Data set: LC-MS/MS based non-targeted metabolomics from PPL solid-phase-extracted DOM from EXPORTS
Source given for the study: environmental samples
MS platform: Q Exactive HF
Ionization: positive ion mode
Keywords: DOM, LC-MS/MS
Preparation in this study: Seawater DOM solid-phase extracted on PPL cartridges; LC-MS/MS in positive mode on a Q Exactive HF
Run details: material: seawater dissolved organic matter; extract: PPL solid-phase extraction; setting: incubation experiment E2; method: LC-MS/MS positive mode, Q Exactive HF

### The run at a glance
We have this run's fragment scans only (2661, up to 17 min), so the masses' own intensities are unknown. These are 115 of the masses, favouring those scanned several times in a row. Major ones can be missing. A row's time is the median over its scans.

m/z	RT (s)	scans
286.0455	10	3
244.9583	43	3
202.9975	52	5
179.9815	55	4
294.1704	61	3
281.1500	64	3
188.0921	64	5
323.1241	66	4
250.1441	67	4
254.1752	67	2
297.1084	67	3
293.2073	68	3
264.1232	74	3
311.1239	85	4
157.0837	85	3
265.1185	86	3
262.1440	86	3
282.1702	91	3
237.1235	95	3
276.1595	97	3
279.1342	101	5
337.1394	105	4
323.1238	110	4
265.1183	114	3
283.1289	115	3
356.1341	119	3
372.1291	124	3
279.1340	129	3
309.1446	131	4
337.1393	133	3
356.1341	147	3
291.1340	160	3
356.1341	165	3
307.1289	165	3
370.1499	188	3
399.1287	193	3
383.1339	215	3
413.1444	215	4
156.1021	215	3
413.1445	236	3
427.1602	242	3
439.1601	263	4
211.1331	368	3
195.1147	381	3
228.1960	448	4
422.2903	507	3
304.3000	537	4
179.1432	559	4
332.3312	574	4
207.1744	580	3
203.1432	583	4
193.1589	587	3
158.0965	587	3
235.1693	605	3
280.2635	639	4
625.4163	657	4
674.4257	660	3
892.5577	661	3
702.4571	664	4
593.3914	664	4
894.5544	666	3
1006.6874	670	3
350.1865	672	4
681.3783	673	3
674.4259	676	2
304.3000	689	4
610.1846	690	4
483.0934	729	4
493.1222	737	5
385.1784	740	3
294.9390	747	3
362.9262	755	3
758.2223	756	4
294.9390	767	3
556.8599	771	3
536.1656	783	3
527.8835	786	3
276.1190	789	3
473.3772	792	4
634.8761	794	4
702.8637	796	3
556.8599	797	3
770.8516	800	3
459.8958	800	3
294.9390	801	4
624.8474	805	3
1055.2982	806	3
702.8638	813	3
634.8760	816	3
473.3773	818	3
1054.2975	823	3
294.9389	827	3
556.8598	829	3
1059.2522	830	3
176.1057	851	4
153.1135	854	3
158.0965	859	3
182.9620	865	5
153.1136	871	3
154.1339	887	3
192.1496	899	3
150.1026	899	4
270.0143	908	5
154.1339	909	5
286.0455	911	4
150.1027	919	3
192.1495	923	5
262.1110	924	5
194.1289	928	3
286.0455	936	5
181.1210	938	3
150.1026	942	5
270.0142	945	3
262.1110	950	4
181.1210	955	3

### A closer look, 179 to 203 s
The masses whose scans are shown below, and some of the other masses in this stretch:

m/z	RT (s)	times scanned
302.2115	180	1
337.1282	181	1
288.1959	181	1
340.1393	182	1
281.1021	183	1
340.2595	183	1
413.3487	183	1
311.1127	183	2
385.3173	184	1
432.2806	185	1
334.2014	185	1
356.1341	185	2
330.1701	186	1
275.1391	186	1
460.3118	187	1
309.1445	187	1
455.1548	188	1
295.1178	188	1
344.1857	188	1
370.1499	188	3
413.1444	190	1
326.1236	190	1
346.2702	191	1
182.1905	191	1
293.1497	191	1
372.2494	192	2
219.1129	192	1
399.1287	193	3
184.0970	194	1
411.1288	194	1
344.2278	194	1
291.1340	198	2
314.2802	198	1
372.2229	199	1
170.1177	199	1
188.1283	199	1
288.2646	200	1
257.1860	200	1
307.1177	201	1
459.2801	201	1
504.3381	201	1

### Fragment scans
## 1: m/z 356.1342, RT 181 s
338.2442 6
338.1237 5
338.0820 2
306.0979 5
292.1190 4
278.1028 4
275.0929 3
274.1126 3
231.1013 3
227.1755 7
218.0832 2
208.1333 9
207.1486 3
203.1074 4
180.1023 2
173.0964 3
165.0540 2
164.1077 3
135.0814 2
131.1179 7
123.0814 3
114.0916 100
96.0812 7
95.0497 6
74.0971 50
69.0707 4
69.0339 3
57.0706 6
Tentative composition C16H22NO8+. (p = 0.51).
Peak assignments:
- 338.1237: C16H20NO7+ loss of H2O
- 306.0979: C15H16NO6+
- 292.1190: C15H18NO5+ loss of CH2O2 + H2O
- 278.1028: C14H16NO5+ loss of C2H6O3
- 208.1333: C12H18NO2+
- 114.0916: C6H12NO+
- 96.0812: C6H10N+
- 95.0497: C6H7O+
- 74.0971: C4H12N+
- 57.0706: C4H9+

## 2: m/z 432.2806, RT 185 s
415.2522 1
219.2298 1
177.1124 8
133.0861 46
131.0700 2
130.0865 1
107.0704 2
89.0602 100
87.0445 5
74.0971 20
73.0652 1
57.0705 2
Likely Nonaethylene glycol, OCCOCCOCCOCCOCCOCCOCCOCCOCCO (C18H38O10, [M+NH4]+). (p = 0.86). Class: Organooxygen compounds.
Peak assignments:
- 177.1124: C8H17O4+ (piece *CCOCCOCCOCCO)
- 133.0861: C6H13O3+ (piece *CCOCCOCCO)
- 89.0602: C4H9O2+ (piece *CCOCCO)
- 87.0445: C4H7O2+
Chance of each structure for C18H38O10 [M+NH4]+:
- Nonaethylene glycol, OCCOCCOCCOCCOCCOCCOCCOCCOCCO 0.86
- not listed 0.14

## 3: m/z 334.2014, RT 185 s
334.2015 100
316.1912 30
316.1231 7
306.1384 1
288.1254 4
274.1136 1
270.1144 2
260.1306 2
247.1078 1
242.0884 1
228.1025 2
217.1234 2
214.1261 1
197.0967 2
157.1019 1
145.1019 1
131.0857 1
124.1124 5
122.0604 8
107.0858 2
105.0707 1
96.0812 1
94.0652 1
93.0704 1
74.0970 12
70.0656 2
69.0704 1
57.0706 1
Ion C19H28NO4+, likely [M+H]+ of C19H27NO4; structure open. (p = 0.73).
Peak assignments:
- 334.2015: precursor
- 316.1912: C19H26NO3+ loss of H2O
- 217.1234: C14H17O2+
- 157.1019: C12H13+
- 131.0857: C10H11+
- 124.1124: C8H14N+
- 122.0604: C7H8NO+
- 107.0858: C8H11+
- 105.0707: C8H9+
- 94.0652: C6H8N+
- 74.0970: C4H12N+
- 70.0656: C4H8N+
- 69.0704: C5H9+
- 57.0706: C4H9+

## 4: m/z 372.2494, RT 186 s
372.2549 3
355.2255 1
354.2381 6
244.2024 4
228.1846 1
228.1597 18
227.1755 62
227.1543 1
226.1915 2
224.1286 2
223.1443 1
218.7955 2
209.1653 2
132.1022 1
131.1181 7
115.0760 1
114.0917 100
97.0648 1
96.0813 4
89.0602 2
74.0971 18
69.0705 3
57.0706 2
Ion C18H34N3O5+, likely [M+H]+ of C18H33N3O5; structure open. (p = 0.85).
Peak assignments:
- 372.2549: precursor
- 228.1597: C12H22NO3+
- 227.1755: C12H23N2O2+
- 131.1181: C6H15N2O+
- 114.0917: C6H12NO+
- 96.0813: C6H10N+
- 74.0971: C4H12N+

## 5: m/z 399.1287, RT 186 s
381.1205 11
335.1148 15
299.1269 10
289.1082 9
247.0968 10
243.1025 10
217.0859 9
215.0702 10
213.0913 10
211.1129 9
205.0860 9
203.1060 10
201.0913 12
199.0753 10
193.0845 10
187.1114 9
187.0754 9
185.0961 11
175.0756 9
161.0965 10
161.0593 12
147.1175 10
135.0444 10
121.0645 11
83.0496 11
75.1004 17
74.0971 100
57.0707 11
Tentative composition C18H23O10+. A better scan would help confirm this.

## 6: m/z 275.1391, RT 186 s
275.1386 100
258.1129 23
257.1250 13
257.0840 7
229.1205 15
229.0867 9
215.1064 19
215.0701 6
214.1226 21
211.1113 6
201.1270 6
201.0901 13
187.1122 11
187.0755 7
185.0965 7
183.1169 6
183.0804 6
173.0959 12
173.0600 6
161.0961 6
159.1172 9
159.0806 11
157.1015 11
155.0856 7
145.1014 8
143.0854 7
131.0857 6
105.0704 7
Composition C15H19N2O3+; not identified further. A better scan would help confirm this. (p = 0.95).
Peak assignments:
- 275.1386: precursor
- 258.1129: C15H16NO3+ loss of NH3
- 229.0867: C14H13O3+ loss of CH6N2
- 215.0701: C13H11O3+ loss of C2H8N2
- 214.1226: C14H16NO+ loss of CH3NO2
- 187.1122: C13H15O+ loss of C2H4N2O2
- 187.0755: C12H11O2+ loss of C3H8N2O
- 185.0965: C13H13O+ loss of C2H6N2O2
- 183.1169: C14H15+ loss of CH4N2O3
- 183.0804: C13H11O+ loss of C2H8N2O2
- 173.0959: C12H13O+
- 173.0600: C11H9O2+
- 161.0961: C11H13O+
- 159.1172: C12H15+
- 159.0806: C11H11O+
- 157.1015: C12H13+
- 155.0856: C12H11+
- 145.1014: C11H13+
- 143.0854: C11H11+
- 131.0857: C10H11+
- 105.0704: C8H9+

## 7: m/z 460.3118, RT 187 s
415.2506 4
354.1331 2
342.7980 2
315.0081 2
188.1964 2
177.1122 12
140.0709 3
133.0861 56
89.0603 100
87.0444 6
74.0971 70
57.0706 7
Tentative composition C20H46NO10+. (p = 0.57).
Peak assignments:
- 177.1122: C8H17O4+
- 133.0861: C6H13O3+
- 89.0603: C4H9O2+
- 87.0444: C4H7O2+
- 57.0706: C4H9+

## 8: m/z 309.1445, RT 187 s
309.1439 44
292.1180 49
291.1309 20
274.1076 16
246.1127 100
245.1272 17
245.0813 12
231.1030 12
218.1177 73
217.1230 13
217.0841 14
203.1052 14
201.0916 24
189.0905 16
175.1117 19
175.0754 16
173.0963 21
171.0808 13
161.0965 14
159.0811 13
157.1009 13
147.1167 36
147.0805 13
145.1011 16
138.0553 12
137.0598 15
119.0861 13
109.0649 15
Composition C15H21N2O5+; not identified further. (p = 0.99).
Peak assignments:
- 309.1439: precursor
- 292.1180: C15H18NO5+ loss of NH3
- 274.1076: C15H16NO4+ loss of H2O + NH3
- 246.1127: C14H16NO3+ loss of CH5NO2
- 245.0813: C14H13O4+
- 231.1030: C14H15O3+ loss of CH6N2O2
- 218.1177: C13H16NO2+ loss of C2H5NO3
- 217.1230: C14H17O2+ loss of CH4N2O3
- 201.0916: C13H13O2+
- 175.1117: C12H15O+
- 175.0754: C11H11O2+
- 173.0963: C12H13O+
- 171.0808: C12H11O+
- 161.0965: C11H13O+
- 159.0811: C11H11O+
- 157.1009: C12H13+
- 147.1167: C11H15+
- 147.0805: C10H11O+
- 145.1011: C11H13+
- 138.0553: C7H8NO2+
- 137.0598: C8H9O2+
- 119.0861: C9H11+
- 109.0649: C7H9O+

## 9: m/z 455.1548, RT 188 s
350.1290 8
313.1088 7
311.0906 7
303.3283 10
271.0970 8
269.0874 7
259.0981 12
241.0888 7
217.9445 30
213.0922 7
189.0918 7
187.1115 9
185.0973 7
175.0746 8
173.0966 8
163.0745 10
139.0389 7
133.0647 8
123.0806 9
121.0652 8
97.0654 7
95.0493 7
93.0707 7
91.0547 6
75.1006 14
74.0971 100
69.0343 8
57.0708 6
Tentative composition C21H27O11+. Another ion of the same compound would help confirm this. Some main peaks are unassigned, so the spectrum may be mixed.

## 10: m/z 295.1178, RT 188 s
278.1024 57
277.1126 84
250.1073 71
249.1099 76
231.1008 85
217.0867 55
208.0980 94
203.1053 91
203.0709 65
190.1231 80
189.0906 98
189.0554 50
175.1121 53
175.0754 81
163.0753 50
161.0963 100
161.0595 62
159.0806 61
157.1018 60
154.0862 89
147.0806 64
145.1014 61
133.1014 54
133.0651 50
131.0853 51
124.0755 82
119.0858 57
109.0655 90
Ion C15H19O6+, likely [M+H]+ of C15H18O6; structure open. A better scan would help confirm this. (p = 0.88).
Peak assignments:
- 217.0867: C13H13O3+ loss of C2H6O3
- 203.0709: C12H11O3+ loss of C3H8O3
- 189.0554: C11H9O3+
- 175.1121: C12H15O+
- 175.0754: C11H11O2+
- 163.0753: C10H11O2+
- 161.0963: C11H13O+
- 161.0595: C10H9O2+
- 159.0806: C11H11O+
- 157.1018: C12H13+
- 147.0806: C10H11O+
- 145.1014: C11H13+
- 133.1014: C10H13+
- 133.0651: C9H9O+
- 131.0853: C10H11+
- 119.0858: C9H11+
- 109.0655: C7H9O+

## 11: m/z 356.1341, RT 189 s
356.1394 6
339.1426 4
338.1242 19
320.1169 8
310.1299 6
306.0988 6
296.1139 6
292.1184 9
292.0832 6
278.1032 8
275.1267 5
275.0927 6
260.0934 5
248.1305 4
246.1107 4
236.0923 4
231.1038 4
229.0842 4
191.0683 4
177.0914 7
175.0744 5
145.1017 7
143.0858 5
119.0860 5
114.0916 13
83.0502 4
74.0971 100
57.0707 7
Ion C16H22NO8+, likely [M+H]+ of C16H21NO8; structure open. (p = 0.72).
Peak assignments:
- 356.1394: precursor
- 338.1242: C16H20NO7+ loss of H2O
- 310.1299: C15H20NO6+ loss of CH2O2
- 306.0988: C15H16NO6+
- 296.1139: C14H18NO6+ loss of C2H4O2
- 292.1184: C15H18NO5+ loss of CH2O2 + H2O
- 292.0832: C14H14NO6+
- 278.1032: C14H16NO5+ loss of C2H6O3
- 275.0927: C15H15O5+
- 260.0934: C14H14NO4+
- 236.0923: C12H14NO4+
- 177.0914: C11H13O2+
- 145.1017: C11H13+
- 143.0858: C11H11+
- 119.0860: C9H11+
- 114.0916: C6H12NO+
- 83.0502: C5H7O+
- 74.0971: C4H12N+
- 57.0707: C4H9+

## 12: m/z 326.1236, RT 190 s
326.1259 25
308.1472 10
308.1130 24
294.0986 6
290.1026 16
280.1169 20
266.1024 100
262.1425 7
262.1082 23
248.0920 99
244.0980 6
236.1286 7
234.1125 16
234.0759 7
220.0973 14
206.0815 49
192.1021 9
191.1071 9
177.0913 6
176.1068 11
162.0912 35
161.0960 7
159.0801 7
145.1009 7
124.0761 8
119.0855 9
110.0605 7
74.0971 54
Ion C15H20NO7+, likely [M+H]+ of C15H19NO7; structure open. (p = 0.84).
Peak assignments:
- 326.1259: precursor
- 308.1130: C15H18NO6+ loss of H2O
- 294.0986: C14H16NO6+ loss of CH4O
- 290.1026: C15H16NO5+ loss of 2 H2O
- 266.1024: C13H16NO5+ loss of C2H4O2
- 262.1082: C14H16NO4+ loss of CH2O2 + H2O
- 248.0920: C13H14NO4+ loss of C2H6O3
- 244.0980: C14H14NO3+
- 236.1286: C13H18NO3+ loss of C2H2O4
- 234.1125: C13H16NO3+ loss of C2H4O4
- 220.0973: C12H14NO3+
- 206.0815: C11H12NO3+
- 192.1021: C11H14NO2+
- 191.1071: C12H15O2+
- 177.0913: C11H13O2+
- 176.1068: C11H14NO+
- 162.0912: C10H12NO+
- 161.0960: C11H13O+
- 159.0801: C11H11O+
- 145.1009: C11H13+
- 124.0761: C7H10NO+
- 119.0855: C9H11+
- 110.0605: C6H8NO+
- 74.0971: C4H12N+

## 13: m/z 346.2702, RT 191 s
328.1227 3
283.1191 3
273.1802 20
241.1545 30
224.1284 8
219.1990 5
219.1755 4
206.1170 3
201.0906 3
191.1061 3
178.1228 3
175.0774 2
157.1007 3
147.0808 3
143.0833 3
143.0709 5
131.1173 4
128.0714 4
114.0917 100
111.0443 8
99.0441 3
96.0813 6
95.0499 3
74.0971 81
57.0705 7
Tentative composition C17H36N3O4+. Another ion of the same compound would help confirm this. (p = 0.72).
Peak assignments:
- 143.0709: C7H11O3+
- 128.0714: C6H10NO2+
- 114.0917: C6H12NO+
- 111.0443: C6H7O2+
- 96.0813: C6H10N+
- 74.0971: C4H12N+
- 57.0705: C4H9+

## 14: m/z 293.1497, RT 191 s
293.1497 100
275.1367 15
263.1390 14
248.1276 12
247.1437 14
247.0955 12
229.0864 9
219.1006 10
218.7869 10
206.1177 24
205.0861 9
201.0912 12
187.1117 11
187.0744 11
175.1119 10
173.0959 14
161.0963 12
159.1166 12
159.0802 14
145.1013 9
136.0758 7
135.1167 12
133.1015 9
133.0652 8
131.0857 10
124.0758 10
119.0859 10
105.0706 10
Tentative composition C15H21N2O4+. (p = 0.84).
Peak assignments:
- 293.1497: precursor
- 263.1390: C14H19N2O3+ loss of CH2O
- 229.0864: C14H13O3+
- 206.1177: C12H16NO2+ loss of C3H5NO2
- 205.0861: C12H13O3+ loss of C3H8N2O
- 201.0912: C13H13O2+ loss of C2H8N2O2
- 187.1117: C13H15O+
- 175.1119: C12H15O+
- 173.0959: C12H13O+
- 161.0963: C11H13O+
- 159.1166: C12H15+
- 159.0802: C11H11O+
- 145.1013: C11H13+
- 136.0758: C8H10NO+
- 135.1167: C10H15+
- 133.1015: C10H13+
- 133.0652: C9H9O+
- 131.0857: C10H11+
- 124.0758: C7H10NO+
- 119.0859: C9H11+
- 105.0706: C8H9+

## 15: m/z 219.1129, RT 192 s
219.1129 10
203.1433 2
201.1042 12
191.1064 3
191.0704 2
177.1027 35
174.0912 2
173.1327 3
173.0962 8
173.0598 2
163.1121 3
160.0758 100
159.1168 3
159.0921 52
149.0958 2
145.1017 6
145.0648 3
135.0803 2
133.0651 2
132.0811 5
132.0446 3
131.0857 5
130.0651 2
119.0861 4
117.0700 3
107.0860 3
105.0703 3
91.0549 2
Tentatively N-Acetylserotonin, CC(=O)NCCc1c[nH]c2ccc(O)cc12 or a related isomer (C12H14N2O2, [M+H]+). (p = 0.53). Class: Indoles and derivatives.
Peak assignments:
- 219.1129: precursor
- 177.1027: C10H13N2O+ loss of C2H2O
- 160.0758: C10H10NO+ loss of C2H5NO
- 159.0921: C10H11N2+ loss of C2H4O2
- 145.1017: C11H13+ loss of CH2N2O2
- 132.0811: C9H10N+ loss of C3H5NO2
- 131.0857: C10H11+ loss of C2H4N2O2
Chance of each structure for C12H14N2O2 [M+H]+:
- N-Acetylserotonin, CC(=O)NCCc1c[nH]c2ccc(O)cc12 0.10
- N-[2-(2-oxo-1,3-dihydroindol-3-yl)ethyl]acetamide, CC(=O)NCCC1C(=O)Nc2ccccc21 0.09
- 1-acetyl-1,2,3,3a,8,8ahexahydropyrrolo[2,3-b]indol-3a-ol, CC(=O)N1CCC2(O)c3ccccc3NC12 0.04
- not listed 0.77

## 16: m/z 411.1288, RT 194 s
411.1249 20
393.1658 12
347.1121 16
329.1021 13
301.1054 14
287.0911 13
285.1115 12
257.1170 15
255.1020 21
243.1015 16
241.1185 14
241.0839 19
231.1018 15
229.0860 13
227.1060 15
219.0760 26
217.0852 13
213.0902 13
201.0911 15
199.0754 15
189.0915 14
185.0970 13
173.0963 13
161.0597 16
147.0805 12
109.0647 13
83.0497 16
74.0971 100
Ion C19H23O10+, likely [M+H]+ of C19H22O10; structure open. A better scan would help confirm this. (p = 0.80).
Peak assignments:
- 329.1021: C18H17O6+
- 255.1020: C16H15O3+
- 243.1015: C15H15O3+
- 231.1018: C14H15O3+
- 229.0860: C14H13O3+
- 201.0911: C13H13O2+
- 199.0754: C13H11O2+
- 189.0915: C12H13O2+
- 185.0970: C13H13O+
- 173.0963: C12H13O+
- 161.0597: C10H9O2+
- 147.0805: C10H11O+
- 109.0647: C7H9O+
- 83.0497: C5H7O+

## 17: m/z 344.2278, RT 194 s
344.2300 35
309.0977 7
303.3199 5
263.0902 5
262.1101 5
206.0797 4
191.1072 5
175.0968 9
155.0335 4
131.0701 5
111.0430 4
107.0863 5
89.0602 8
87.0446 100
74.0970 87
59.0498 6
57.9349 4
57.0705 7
Tentative composition C14H34NO8+. (p = 0.65).
Peak assignments:
- 344.2300: precursor
- 175.0968: C8H15O4+
- 131.0701: C6H11O3+
- 107.0863: C8H11+
- 89.0602: C4H9O2+
- 87.0446: C4H7O2+
- 59.0498: C3H7O+
- 57.0705: C4H9+

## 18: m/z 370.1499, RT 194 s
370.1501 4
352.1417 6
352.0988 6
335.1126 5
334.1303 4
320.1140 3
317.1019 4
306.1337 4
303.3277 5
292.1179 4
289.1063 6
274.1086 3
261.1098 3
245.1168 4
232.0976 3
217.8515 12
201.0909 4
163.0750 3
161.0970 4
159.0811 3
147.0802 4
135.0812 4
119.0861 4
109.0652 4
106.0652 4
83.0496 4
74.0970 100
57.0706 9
Tentative composition C17H24NO8+. (p = 0.81).
Peak assignments:
- 370.1501: precursor
- 201.0909: C13H13O2+
- 109.0652: C7H9O+
- 74.0970: C4H12N+
- 57.0706: C4H9+

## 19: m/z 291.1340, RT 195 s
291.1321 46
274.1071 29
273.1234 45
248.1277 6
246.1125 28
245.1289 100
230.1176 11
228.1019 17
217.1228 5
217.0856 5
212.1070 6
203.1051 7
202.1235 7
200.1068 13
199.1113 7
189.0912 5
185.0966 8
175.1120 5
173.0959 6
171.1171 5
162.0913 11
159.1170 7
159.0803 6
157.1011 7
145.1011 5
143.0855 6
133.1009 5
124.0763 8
Composition C15H19N2O4+; not identified further. (p = 0.99).
Peak assignments:
- 291.1321: precursor
- 273.1234: C15H17N2O3+ loss of H2O
- 246.1125: C14H16NO3+ loss of CH3NO
- 245.1289: C14H17N2O2+ loss of CH2O2
- 230.1176: C14H16NO2+ loss of CH3NO2
- 228.1019: C14H14NO2+ loss of CH5NO2
- 217.1228: C14H17O2+ loss of CH2N2O2
- 212.1070: C14H14NO+ loss of CH5NO3
- 202.1235: C13H16NO+ loss of C2H3NO3
- 200.1068: C13H14NO+ loss of C2H5NO3
- 189.0912: C12H13O2+
- 185.0966: C13H13O+
- 175.1120: C12H15O+
- 173.0959: C12H13O+
- 171.1171: C13H15+
- 162.0913: C10H12NO+
- 159.1170: C12H15+
- 159.0803: C11H11O+
- 157.1011: C12H13+
- 145.1011: C11H13+
- 143.0855: C11H11+
- 133.1009: C10H13+
- 124.0763: C7H10NO+

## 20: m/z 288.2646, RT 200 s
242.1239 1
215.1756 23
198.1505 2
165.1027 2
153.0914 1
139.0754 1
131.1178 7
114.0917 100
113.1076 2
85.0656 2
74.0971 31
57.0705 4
Candidate ion formulas, none certain: C15H34N3O2+, score 0.78. If right, neutral C15H33N3O2, [M+H]+. If C15H34N3O2+: fragments: 215.1756 C11H23N2O2+, 131.1178 C6H15N2O+, 114.0917 C6H12NO+, 74.0971 C4H12N+, 57.0705 C4H9+. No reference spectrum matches.

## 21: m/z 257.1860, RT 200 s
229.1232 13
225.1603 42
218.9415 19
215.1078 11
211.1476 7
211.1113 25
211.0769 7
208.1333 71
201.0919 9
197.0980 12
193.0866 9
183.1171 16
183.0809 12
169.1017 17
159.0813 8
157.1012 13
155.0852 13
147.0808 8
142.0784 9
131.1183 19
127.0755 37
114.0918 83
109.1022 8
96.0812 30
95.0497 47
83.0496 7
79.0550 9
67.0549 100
Ion C13H25N2O3+, likely [M+H]+ of C13H24N2O3; structure open. (p = 0.84).
Peak assignments:
- 225.1603: C12H21N2O2+ loss of CH4O
- 208.1333: C12H18NO2+
- 157.1012: C12H13+
- 147.0808: C10H11O+
- 131.1183: C6H15N2O+
- 127.0755: C7H11O2+
- 114.0918: C6H12NO+
- 109.1022: C8H13+
- 96.0812: C6H10N+
- 95.0497: C6H7O+
- 83.0496: C5H7O+
- 79.0550: C6H7+
- 67.0549: C5H7+

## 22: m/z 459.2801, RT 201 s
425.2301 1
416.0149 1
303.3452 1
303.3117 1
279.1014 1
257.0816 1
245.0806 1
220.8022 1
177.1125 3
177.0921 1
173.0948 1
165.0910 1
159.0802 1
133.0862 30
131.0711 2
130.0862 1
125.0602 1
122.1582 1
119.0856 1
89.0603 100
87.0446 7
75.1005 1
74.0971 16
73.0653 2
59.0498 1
Likely decaethylene glycol, OCCOCCOCCOCCOCCOCCOCCOCCOCCOCCO (C20H42O11, [M+H]+). (p = 0.89). Class: Organooxygen compounds.
Peak assignments:
- 133.0862: C6H13O3+ (piece *CCOCCOCCO)
- 89.0603: C4H9O2+ (piece *CCOCCO)
- 87.0446: C4H7O2+
Chance of each structure for C20H42O11 [M+H]+:
- decaethylene glycol, OCCOCCOCCOCCOCCOCCOCCOCCOCCOCCO 0.89
- not listed 0.11

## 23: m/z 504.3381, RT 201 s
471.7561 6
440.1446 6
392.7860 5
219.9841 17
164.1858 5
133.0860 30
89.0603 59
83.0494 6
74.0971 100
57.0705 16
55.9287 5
Composition C22H50NO11+; not identified further. (p = 0.95). Class: Organooxygen compounds. A better scan would help confirm this.
Peak assignments:
- 133.0860: C6H13O3+
- 89.0603: C4H9O2+
- 83.0494: C5H7O+
- 57.0705: C4H9+

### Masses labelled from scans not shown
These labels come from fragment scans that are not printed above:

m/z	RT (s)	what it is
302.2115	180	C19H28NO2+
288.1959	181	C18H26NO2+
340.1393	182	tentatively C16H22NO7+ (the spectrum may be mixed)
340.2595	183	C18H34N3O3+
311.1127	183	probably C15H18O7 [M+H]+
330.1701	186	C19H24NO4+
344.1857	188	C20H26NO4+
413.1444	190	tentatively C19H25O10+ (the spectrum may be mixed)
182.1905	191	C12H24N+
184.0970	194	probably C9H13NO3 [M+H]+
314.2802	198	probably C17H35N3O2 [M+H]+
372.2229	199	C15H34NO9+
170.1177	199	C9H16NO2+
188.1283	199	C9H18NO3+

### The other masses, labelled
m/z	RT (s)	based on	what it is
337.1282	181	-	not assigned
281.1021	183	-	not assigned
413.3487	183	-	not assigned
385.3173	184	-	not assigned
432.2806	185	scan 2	likely Nonaethylene glycol, C18H38O10 [M+NH4]+, usually a lab contaminant
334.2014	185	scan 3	probably C19H27NO4 [M+H]+
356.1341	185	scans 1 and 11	probably C16H21NO8 [M+H]+
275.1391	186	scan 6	probably C15H19N2O3+
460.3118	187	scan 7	tentatively C20H46NO10+, in a PEG-type series, so probably a contaminant
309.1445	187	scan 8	C15H21N2O5+
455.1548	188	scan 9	tentatively C21H27O11+ (the spectrum may be mixed)
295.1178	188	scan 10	probably C15H18O6 [M+H]+
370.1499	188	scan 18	tentatively C17H24NO8+
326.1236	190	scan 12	probably C15H19NO7 [M+H]+
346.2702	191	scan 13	tentatively C17H36N3O4+
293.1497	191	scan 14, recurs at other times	tentatively C15H21N2O4+ (perhaps background, or a peak's tail)
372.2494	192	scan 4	probably C18H33N3O5 [M+H]+
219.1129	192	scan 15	tentatively N-Acetylserotonin or an isomer, C12H14N2O2 [M+H]+
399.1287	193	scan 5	tentatively C18H23O10+
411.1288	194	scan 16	probably C19H22O10 [M+H]+
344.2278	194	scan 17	tentatively C14H34NO8+
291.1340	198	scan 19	C15H19N2O4+
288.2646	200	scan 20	not assigned
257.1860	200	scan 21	probably C13H24N2O3 [M+H]+
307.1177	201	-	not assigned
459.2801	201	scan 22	likely decaethylene glycol, C20H42O11 [M+H]+, usually a lab contaminant
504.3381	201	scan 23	probably C22H50NO11+, in a PEG-type series, so probably a contaminant